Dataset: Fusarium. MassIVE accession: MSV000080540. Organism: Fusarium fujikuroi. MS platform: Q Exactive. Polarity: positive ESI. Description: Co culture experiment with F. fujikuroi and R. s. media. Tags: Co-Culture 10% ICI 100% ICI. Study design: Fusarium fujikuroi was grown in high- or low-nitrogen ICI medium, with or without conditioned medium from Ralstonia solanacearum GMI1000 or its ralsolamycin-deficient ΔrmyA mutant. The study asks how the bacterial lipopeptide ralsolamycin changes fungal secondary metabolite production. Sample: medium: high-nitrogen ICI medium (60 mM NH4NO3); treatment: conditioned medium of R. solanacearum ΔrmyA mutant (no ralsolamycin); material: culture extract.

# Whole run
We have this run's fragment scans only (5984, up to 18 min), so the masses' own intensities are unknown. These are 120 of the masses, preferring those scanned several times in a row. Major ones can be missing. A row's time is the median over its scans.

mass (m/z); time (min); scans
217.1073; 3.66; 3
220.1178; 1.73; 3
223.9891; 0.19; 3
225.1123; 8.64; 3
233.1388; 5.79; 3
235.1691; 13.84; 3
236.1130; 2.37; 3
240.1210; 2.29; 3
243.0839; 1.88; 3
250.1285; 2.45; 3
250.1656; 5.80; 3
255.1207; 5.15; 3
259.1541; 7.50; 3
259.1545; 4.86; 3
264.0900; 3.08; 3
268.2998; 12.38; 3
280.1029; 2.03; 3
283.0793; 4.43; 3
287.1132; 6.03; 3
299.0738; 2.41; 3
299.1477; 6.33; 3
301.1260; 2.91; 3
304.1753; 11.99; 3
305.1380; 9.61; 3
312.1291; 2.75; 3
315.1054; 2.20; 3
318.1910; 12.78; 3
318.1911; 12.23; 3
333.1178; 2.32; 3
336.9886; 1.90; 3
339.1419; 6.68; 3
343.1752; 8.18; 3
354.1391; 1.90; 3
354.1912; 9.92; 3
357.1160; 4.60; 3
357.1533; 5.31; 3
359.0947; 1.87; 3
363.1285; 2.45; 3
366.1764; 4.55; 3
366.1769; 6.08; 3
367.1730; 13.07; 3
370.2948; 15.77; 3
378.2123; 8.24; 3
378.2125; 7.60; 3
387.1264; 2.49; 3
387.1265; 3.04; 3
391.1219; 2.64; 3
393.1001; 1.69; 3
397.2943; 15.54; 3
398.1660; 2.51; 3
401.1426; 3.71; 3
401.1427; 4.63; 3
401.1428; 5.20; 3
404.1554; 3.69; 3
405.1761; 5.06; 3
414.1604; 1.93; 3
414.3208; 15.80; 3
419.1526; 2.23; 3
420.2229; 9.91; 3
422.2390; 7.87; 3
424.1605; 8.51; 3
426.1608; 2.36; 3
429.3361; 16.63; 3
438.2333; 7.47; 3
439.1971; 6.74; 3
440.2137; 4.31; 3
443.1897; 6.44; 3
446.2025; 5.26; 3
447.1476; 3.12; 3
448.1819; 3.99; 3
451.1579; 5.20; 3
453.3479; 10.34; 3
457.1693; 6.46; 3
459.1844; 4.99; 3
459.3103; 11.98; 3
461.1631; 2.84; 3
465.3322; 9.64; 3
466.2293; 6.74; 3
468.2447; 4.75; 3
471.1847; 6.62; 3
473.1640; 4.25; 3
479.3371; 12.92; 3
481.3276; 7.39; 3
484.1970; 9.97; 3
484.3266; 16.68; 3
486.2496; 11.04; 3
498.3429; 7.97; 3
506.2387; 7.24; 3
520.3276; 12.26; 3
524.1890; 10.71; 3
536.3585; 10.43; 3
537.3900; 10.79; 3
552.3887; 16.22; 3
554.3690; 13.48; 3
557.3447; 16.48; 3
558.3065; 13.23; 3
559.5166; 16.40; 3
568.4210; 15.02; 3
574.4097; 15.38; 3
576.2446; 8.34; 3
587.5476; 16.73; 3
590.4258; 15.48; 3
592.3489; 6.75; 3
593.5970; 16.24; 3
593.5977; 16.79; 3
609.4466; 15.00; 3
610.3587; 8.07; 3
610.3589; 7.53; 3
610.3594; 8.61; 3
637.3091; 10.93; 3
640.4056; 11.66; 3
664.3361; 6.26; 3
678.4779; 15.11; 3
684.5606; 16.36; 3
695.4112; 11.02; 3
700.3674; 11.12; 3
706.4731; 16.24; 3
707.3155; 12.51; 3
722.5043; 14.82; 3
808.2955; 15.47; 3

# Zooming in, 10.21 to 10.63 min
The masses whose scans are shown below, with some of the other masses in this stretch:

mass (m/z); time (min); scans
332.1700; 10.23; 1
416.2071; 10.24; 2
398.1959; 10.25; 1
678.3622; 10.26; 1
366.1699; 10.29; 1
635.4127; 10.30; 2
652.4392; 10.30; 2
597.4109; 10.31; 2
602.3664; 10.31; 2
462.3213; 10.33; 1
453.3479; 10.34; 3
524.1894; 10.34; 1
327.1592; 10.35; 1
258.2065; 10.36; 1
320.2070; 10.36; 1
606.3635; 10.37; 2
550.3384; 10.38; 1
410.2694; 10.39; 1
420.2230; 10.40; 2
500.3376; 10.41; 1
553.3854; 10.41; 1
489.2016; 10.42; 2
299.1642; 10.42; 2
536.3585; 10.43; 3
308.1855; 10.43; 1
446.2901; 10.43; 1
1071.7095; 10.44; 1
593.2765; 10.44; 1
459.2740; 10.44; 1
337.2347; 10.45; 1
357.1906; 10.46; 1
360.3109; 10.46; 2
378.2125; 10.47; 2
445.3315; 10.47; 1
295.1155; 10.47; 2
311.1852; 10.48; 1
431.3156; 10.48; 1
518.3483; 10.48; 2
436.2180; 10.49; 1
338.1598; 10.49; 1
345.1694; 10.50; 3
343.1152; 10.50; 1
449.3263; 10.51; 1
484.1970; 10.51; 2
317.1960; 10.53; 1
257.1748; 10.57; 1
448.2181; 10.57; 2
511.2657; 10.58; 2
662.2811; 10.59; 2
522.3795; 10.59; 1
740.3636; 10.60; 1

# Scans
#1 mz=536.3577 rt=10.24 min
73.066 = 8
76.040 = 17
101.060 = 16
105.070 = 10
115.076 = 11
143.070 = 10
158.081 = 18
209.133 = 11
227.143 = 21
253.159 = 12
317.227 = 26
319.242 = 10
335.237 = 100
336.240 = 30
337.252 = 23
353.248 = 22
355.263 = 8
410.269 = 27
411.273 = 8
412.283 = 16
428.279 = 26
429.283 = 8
Ion C30H50NO7+, likely [M+H]+ of C30H49NO7; structure open.

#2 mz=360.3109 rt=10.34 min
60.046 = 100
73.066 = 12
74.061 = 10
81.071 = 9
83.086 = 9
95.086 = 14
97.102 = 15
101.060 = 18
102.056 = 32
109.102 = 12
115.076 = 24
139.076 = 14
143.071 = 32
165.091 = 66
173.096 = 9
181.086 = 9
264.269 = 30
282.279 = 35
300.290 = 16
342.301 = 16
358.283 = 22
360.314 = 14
Ion formula C20H42NO4+; adduct and structure open. (p = 1.00).
Peak formulas, by exact mass: 360.314 C20H42NO4+ precursor; 342.301 C20H40NO3+; 300.290 C18H38NO2+; 282.279 C18H36NO+; 264.269 C18H34N+; 165.091 C10H13O2+; 139.076 C8H11O2+; 115.076 C6H11O2+; 109.102 C8H13+; 102.056 C4H8NO2+; 101.060 C5H9O2+; 97.102 C7H13+; 95.086 C7H11+; 83.086 C6H11+; 81.071 C6H9+; 74.061 C3H8NO+; 73.066 C4H9O+; 60.046 C2H6NO+

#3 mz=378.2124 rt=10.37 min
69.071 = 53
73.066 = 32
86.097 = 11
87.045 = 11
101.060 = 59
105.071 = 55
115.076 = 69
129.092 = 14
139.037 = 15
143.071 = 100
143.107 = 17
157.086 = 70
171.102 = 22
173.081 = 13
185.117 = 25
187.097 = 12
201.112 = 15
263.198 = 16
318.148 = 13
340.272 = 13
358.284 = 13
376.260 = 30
Tentative composition C17H32NO8+. This spectrum alone may not be enough to confirm it. (p = 0.58).
Peak formulas, by exact mass: 201.112 C10H17O4+; 187.097 C9H15O4+; 185.117 C10H17O3+; 173.081 C8H13O4+; 171.102 C9H15O3+; 157.086 C8H13O3+; 143.107 C8H15O2+; 129.092 C7H13O2+; 115.076 C6H11O2+; 105.071 C8H9+; 101.060 C5H9O2+; 87.045 C4H7O2+; 73.066 C4H9O+; 69.071 C5H9+

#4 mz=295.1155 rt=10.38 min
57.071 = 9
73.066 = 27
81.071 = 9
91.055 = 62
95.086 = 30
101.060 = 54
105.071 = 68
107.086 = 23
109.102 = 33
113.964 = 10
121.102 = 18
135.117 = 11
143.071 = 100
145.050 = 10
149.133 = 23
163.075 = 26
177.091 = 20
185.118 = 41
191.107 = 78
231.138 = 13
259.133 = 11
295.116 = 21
Ion C13H20NaO6+, likely [M+Na]+ of C13H20O6; structure open. (p = 0.79).
Peak formulas, by exact mass: 295.116 C13H20NaO6+ precursor; 191.107 C12H15O2+; 185.118 C10H17O3+; 177.091 C11H13O2+; 163.075 C10H11O2+; 149.133 C11H17+; 145.050 C6H9O4+; 135.117 C10H15+; 121.102 C9H13+; 109.102 C8H13+; 107.086 C8H11+; 105.071 C8H9+; 101.060 C5H9O2+; 95.086 C7H11+; 91.055 C7H7+; 81.071 C6H9+; 73.066 C4H9O+; 57.071 C4H9+

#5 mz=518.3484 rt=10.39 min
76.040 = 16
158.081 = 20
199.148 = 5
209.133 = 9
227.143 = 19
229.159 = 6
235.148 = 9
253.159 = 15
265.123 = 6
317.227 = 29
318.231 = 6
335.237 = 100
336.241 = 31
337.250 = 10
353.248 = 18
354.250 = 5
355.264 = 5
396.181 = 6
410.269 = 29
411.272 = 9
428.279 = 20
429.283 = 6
Elutes with scan 1, and together they fit one molecule, C30H49NO7, as [M+H]+ there and [M+H-H2O]+ here. So this ion is probably C30H48NO6+.

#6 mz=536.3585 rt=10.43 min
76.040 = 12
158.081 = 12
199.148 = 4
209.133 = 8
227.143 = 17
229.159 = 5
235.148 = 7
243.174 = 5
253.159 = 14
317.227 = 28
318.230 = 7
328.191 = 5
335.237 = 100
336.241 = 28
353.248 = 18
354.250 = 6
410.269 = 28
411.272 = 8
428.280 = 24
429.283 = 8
Ion C30H50NO7+, likely [M+H]+ of C30H49NO7; structure open. Some main peaks are unassigned, so the spectrum may be mixed.

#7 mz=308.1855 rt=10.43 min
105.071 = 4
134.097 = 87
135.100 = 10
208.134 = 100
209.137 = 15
Ion C17H26NO4+, likely [M+H]+ of C17H25NO4; structure open. (p = 0.99).
Peak formulas, by exact mass: 208.134 C12H18NO2+; 134.097 C9H12N+; 105.071 C8H9+

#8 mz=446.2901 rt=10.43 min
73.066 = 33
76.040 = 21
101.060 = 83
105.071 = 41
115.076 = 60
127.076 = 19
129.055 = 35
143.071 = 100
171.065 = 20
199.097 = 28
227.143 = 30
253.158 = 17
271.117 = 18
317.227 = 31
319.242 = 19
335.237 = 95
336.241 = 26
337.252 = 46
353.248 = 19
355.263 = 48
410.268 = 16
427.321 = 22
Tentative composition C26H40NO5+. Another ion of the same compound would help confirm this. (p = 0.79).
Peak formulas, by exact mass: 410.268 C26H36NO3+; 355.263 C24H35O2+; 353.248 C24H33O2+; 337.252 C24H33O+; 335.237 C24H31O+; 319.242 C24H31+; 317.227 C24H29+; 253.158 C18H21O+; 227.143 C16H19O+; 199.097 C10H15O4+; 171.065 C8H11O4+; 129.055 C6H9O3+; 127.076 C7H11O2+; 115.076 C6H11O2+; 105.071 C8H9+; 101.060 C5H9O2+; 76.040 C2H6NO2+; 73.066 C4H9O+

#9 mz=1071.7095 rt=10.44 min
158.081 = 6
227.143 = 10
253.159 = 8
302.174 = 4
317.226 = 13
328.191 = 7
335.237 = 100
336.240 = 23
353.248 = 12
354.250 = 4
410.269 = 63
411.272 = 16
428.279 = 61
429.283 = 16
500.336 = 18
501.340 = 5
Appears at about the same time as scan 1, and together they fit one molecule, C30H49NO7, as [M+H]+ there and [2M+H]+ here. The ion is then C60H99N2O14+.
Peak formulas, by exact mass: 428.279 C26H38NO4+; 410.269 C26H36NO3+; 353.248 C24H33O2+; 335.237 C24H31O+; 328.191 C20H26NO3+; 317.226 C24H29+; 302.174 C18H24NO3+; 253.159 C18H21O+; 227.143 C16H19O+; 158.081 C7H12NO3+

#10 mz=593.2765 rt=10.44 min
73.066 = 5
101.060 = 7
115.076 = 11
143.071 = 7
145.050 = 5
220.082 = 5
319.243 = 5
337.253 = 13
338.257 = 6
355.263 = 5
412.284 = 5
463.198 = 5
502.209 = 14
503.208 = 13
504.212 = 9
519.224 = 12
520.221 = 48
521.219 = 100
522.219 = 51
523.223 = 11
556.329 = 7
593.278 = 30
Small ions: 101.060 C5H9O2+, 73.066 C4H9O+. No formula scored well. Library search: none.

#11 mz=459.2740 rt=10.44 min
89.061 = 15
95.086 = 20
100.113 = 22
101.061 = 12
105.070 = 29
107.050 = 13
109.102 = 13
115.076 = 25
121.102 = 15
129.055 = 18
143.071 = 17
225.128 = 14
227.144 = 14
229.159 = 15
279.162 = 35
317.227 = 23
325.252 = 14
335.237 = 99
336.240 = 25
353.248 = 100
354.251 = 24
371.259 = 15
Tentative composition C27H39O6+. (p = 0.81).
Peak formulas, by exact mass: 371.259 C24H35O3+; 353.248 C24H33O2+; 335.237 C24H31O+; 325.252 C23H33O+; 317.227 C24H29+; 279.162 C16H23O4+; 229.159 C16H21O+; 227.144 C16H19O+; 225.128 C16H17O+; 129.055 C6H9O3+; 121.102 C9H13+; 115.076 C6H11O2+; 109.102 C8H13+; 107.050 C7H7O+; 105.070 C8H9+; 101.061 C5H9O2+; 95.086 C7H11+

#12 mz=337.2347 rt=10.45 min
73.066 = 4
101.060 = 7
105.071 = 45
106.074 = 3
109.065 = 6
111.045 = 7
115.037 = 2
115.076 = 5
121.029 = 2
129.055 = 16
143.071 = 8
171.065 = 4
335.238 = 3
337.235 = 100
Small ions: 105.071 C8H9+, 101.060 C5H9O2+, 73.066 C4H9O+. No formula scored well. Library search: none.

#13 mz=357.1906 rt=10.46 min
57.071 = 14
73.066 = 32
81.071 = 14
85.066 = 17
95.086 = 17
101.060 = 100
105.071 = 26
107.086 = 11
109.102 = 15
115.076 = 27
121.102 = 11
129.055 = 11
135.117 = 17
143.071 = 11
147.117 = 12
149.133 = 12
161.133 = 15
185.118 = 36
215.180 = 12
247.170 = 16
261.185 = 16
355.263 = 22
Tentative formulas, best first: C18H29O7+, score 0.66. The first would be C18H28O7 as [M+H]+. If C18H29O7+: assigned product ions: 261.185 C17H25O2+, 247.170 C16H23O2+, 215.180 C16H23+, 185.118 C10H17O3+, 161.133 C12H17+, 149.133 C11H17+, 147.117 C11H15+, 135.117 C10H15+, 129.055 C6H9O3+, 121.102 C9H13+, 115.076 C6H11O2+, 109.102 C8H13+, 107.086 C8H11+, 105.071 C8H9+, 101.060 C5H9O2+, 95.086 C7H11+, 85.066 C5H9O+, 81.071 C6H9+, 73.066 C4H9O+, 57.071 C4H9+. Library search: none.

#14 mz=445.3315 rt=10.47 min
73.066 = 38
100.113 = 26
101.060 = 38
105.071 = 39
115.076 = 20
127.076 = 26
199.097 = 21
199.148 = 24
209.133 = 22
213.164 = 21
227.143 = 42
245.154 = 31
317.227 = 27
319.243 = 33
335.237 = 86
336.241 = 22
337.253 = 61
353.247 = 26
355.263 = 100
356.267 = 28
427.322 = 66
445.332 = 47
Tentative composition C28H45O4+. (p = 0.89). Class: Steroids and steroid derivatives.
Peak formulas, by exact mass: 445.332 C28H45O4+ precursor; 427.322 C28H43O3+; 355.263 C24H35O2+; 245.154 C16H21O2+; 227.143 C16H19O+; 213.164 C16H21+; 209.133 C16H17+; 199.148 C15H19+; 199.097 C10H15O4+; 127.076 C7H11O2+; 115.076 C6H11O2+; 105.071 C8H9+; 101.060 C5H9O2+; 73.066 C4H9O+
Candidates for C28H48O6 [M+H-2H2O]+, with the chance of each: CCC(O)COC(=O)CCC(C)C1CCC2C3C(O)CC4CC(O)CCC4(C)C3CC(O)C12C (0.07); CC(O)C(C)OC(=O)CCC(C)C1CCC2C3C(O)CC4CC(O)CCC4(C)C3CC(O)C12C (0.07); CCC(CO)OC(=O)CCC(C)C1CCC2C3C(O)CC4CC(O)CCC4(C)C3CC(O)C12C (0.05); other (0.81)

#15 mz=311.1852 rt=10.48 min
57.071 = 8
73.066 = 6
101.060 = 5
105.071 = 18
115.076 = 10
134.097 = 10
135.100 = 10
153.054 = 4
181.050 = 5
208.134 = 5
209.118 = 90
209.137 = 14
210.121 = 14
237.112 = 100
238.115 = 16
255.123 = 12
Ion C17H27O5+, likely [M+H]+ of C17H26O5; structure open. (p = 0.82).
Peak formulas, by exact mass: 255.123 C13H19O5+; 237.112 C13H17O4+; 209.118 C12H17O3+; 181.050 C9H9O4+; 115.076 C6H11O2+; 105.071 C8H9+; 101.060 C5H9O2+; 73.066 C4H9O+; 57.071 C4H9+

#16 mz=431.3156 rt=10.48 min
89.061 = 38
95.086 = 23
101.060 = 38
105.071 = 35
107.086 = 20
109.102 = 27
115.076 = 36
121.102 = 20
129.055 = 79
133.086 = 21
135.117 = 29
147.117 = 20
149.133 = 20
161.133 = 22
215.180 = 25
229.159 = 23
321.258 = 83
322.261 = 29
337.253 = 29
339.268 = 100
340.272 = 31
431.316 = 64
Tentative composition C27H43O4+. (p = 0.84).
Peak formulas, by exact mass: 431.316 C27H43O4+ precursor; 339.268 C24H35O+; 337.253 C24H33O+; 321.258 C24H33+; 229.159 C16H21O+; 215.180 C16H23+; 161.133 C12H17+; 149.133 C11H17+; 147.117 C11H15+; 135.117 C10H15+; 129.055 C6H9O3+; 121.102 C9H13+; 115.076 C6H11O2+; 109.102 C8H13+; 107.086 C8H11+; 105.071 C8H9+; 101.060 C5H9O2+; 95.086 C7H11+

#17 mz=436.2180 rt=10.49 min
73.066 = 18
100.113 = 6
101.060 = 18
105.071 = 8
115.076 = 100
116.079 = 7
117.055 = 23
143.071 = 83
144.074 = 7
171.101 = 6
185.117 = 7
Ion C19H34NO10+, likely [M+NH4]+ of C19H30O10; structure open. (p = 0.92).
Peak formulas, by exact mass: 185.117 C10H17O3+; 171.101 C9H15O3+; 117.055 C5H9O3+; 115.076 C6H11O2+; 105.071 C8H9+; 101.060 C5H9O2+; 73.066 C4H9O+

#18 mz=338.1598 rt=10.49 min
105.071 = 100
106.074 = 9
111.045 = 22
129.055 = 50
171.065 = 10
Ion C17H24NO6+, likely [M+NH4]+ of C17H20O6; structure open. (p = 0.85).
Peak formulas, by exact mass: 171.065 C8H11O4+; 129.055 C6H9O3+; 111.045 C6H7O2+; 105.071 C8H9+

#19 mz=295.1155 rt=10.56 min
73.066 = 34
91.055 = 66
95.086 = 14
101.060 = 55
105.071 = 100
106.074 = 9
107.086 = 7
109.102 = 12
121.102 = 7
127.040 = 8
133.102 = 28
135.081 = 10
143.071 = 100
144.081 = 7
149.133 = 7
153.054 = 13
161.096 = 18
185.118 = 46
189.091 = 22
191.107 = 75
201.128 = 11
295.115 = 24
Ion C13H20NaO6+, likely [M+Na]+ of C13H20O6; structure open. (p = 0.79).
Peak formulas, by exact mass: 295.115 C13H20NaO6+ precursor; 191.107 C12H15O2+; 189.091 C12H13O2+; 185.118 C10H17O3+; 161.096 C11H13O+; 153.054 C8H9O3+; 149.133 C11H17+; 135.081 C9H11O+; 133.102 C10H13+; 127.040 C6H7O3+; 121.102 C9H13+; 109.102 C8H13+; 107.086 C8H11+; 105.071 C8H9+; 101.060 C5H9O2+; 95.086 C7H11+; 91.055 C7H7+; 73.066 C4H9O+

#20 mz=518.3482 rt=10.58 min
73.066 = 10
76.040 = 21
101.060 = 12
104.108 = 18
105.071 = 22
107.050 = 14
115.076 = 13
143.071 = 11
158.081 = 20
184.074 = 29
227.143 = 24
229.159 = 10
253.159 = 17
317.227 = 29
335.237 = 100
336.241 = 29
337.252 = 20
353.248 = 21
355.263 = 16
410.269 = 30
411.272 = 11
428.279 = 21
This mass peaks at the same time as that of scan 1, and together they fit one molecule, C30H49NO7, as [M+H]+ there and [M+H-H2O]+ here. Going by this scan only: Small ions: 105.071 C8H9+, 104.108 C5H14NO+, 101.060 C5H9O2+, 76.040 C2H6NO2+, 73.066 C4H9O+. No formula scored well. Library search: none.

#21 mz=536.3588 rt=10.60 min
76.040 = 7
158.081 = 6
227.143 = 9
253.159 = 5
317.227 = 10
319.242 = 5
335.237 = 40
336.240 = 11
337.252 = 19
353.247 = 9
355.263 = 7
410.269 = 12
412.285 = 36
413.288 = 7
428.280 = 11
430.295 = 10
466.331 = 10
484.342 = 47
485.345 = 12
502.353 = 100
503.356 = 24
Tentative composition C30H50NO7+. A better scan would help confirm this.

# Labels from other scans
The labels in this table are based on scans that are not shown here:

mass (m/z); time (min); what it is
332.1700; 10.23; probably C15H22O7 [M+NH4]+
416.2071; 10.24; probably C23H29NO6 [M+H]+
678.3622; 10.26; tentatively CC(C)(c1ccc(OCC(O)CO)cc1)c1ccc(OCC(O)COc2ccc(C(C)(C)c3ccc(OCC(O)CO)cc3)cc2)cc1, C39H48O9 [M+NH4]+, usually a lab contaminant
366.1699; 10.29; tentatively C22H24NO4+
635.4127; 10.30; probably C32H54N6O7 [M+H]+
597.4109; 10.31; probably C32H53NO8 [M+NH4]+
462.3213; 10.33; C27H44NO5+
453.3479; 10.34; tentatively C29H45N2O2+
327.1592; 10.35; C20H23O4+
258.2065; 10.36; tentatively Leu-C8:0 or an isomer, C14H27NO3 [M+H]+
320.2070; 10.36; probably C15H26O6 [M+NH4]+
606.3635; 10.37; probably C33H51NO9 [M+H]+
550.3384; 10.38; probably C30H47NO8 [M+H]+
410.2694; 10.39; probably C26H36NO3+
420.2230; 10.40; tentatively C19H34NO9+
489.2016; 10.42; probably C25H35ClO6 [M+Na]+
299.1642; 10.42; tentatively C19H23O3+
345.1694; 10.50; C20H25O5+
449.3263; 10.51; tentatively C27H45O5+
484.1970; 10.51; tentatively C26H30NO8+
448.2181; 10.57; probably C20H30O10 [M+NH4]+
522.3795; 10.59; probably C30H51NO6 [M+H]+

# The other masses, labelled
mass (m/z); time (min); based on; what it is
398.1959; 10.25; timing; probably [M+H-H2O]+ of the molecule that gives 416.2071 (C23H29NO6)
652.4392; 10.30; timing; probably [M+NH4]+ of the molecule that gives 635.4127 (C32H54N6O7)
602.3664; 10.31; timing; probably [M+Na]+ of the molecule that gives 597.4109 (C32H53NO8)
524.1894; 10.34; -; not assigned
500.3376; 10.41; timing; probably [M+H-2H2O]+ of the molecule that gives 536.3585 (C30H49NO7)
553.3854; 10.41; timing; probably [M+NH4]+ of the molecule that gives 536.3585 (C30H49NO7)
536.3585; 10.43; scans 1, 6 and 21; probably C30H49NO7 [M+H]+
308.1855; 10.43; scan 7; probably C17H25NO4 [M+H]+
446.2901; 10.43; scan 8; tentatively C26H40NO5+
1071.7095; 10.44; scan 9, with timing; probably [2M+H]+ of the molecule that gives 536.3585 (C30H49NO7)
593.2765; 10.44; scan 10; not assigned
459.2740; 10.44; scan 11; tentatively C27H39O6+
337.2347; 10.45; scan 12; not assigned
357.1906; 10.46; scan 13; not assigned
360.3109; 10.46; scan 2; C20H42NO4+
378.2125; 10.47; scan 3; tentatively C17H32NO8+
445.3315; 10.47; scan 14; tentatively C28H45O4+
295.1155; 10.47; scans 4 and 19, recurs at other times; probably C13H20O6 [M+Na]+ (perhaps background, or a peak's tail)
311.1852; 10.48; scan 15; probably C17H26O5 [M+H]+
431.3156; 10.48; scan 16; tentatively C27H43O4+
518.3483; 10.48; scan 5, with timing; probably [M+H-H2O]+ of the molecule that gives 536.3585 (C30H49NO7)
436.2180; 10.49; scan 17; probably C19H30O10 [M+NH4]+
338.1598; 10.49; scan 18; probably C17H20O6 [M+NH4]+
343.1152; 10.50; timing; probably [M+Na]+ of the molecule that gives 338.1598 (C17H20O6)
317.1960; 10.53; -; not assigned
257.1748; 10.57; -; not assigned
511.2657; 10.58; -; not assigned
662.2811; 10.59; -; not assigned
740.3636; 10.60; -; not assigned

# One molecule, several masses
- At 10.24 min, 2 masses probably come from one molecule, C23H29NO6: 416.2071 [M+H]+ and 398.1959 [M+H-H2O]+.
- At 10.30 min, 2 masses probably come from one molecule, C32H54N6O7: 635.4127 [M+H]+ and 652.4392 [M+NH4]+.
- At 10.31 min, 2 masses probably come from one molecule, C32H53NO8: 597.4109 [M+NH4]+ and 602.3664 [M+Na]+.
- At 10.43 min, 5 masses probably come from one molecule, C30H49NO7: 536.3585 [M+H]+, 553.3854 [M+NH4]+, 518.3483 [M+H-H2O]+, 500.3376 [M+H-2H2O]+ and 1071.7095 [2M+H]+.
- At 10.49 min, 2 masses probably come from one molecule, C17H20O6: 338.1598 [M+NH4]+ and 343.1152 [M+Na]+.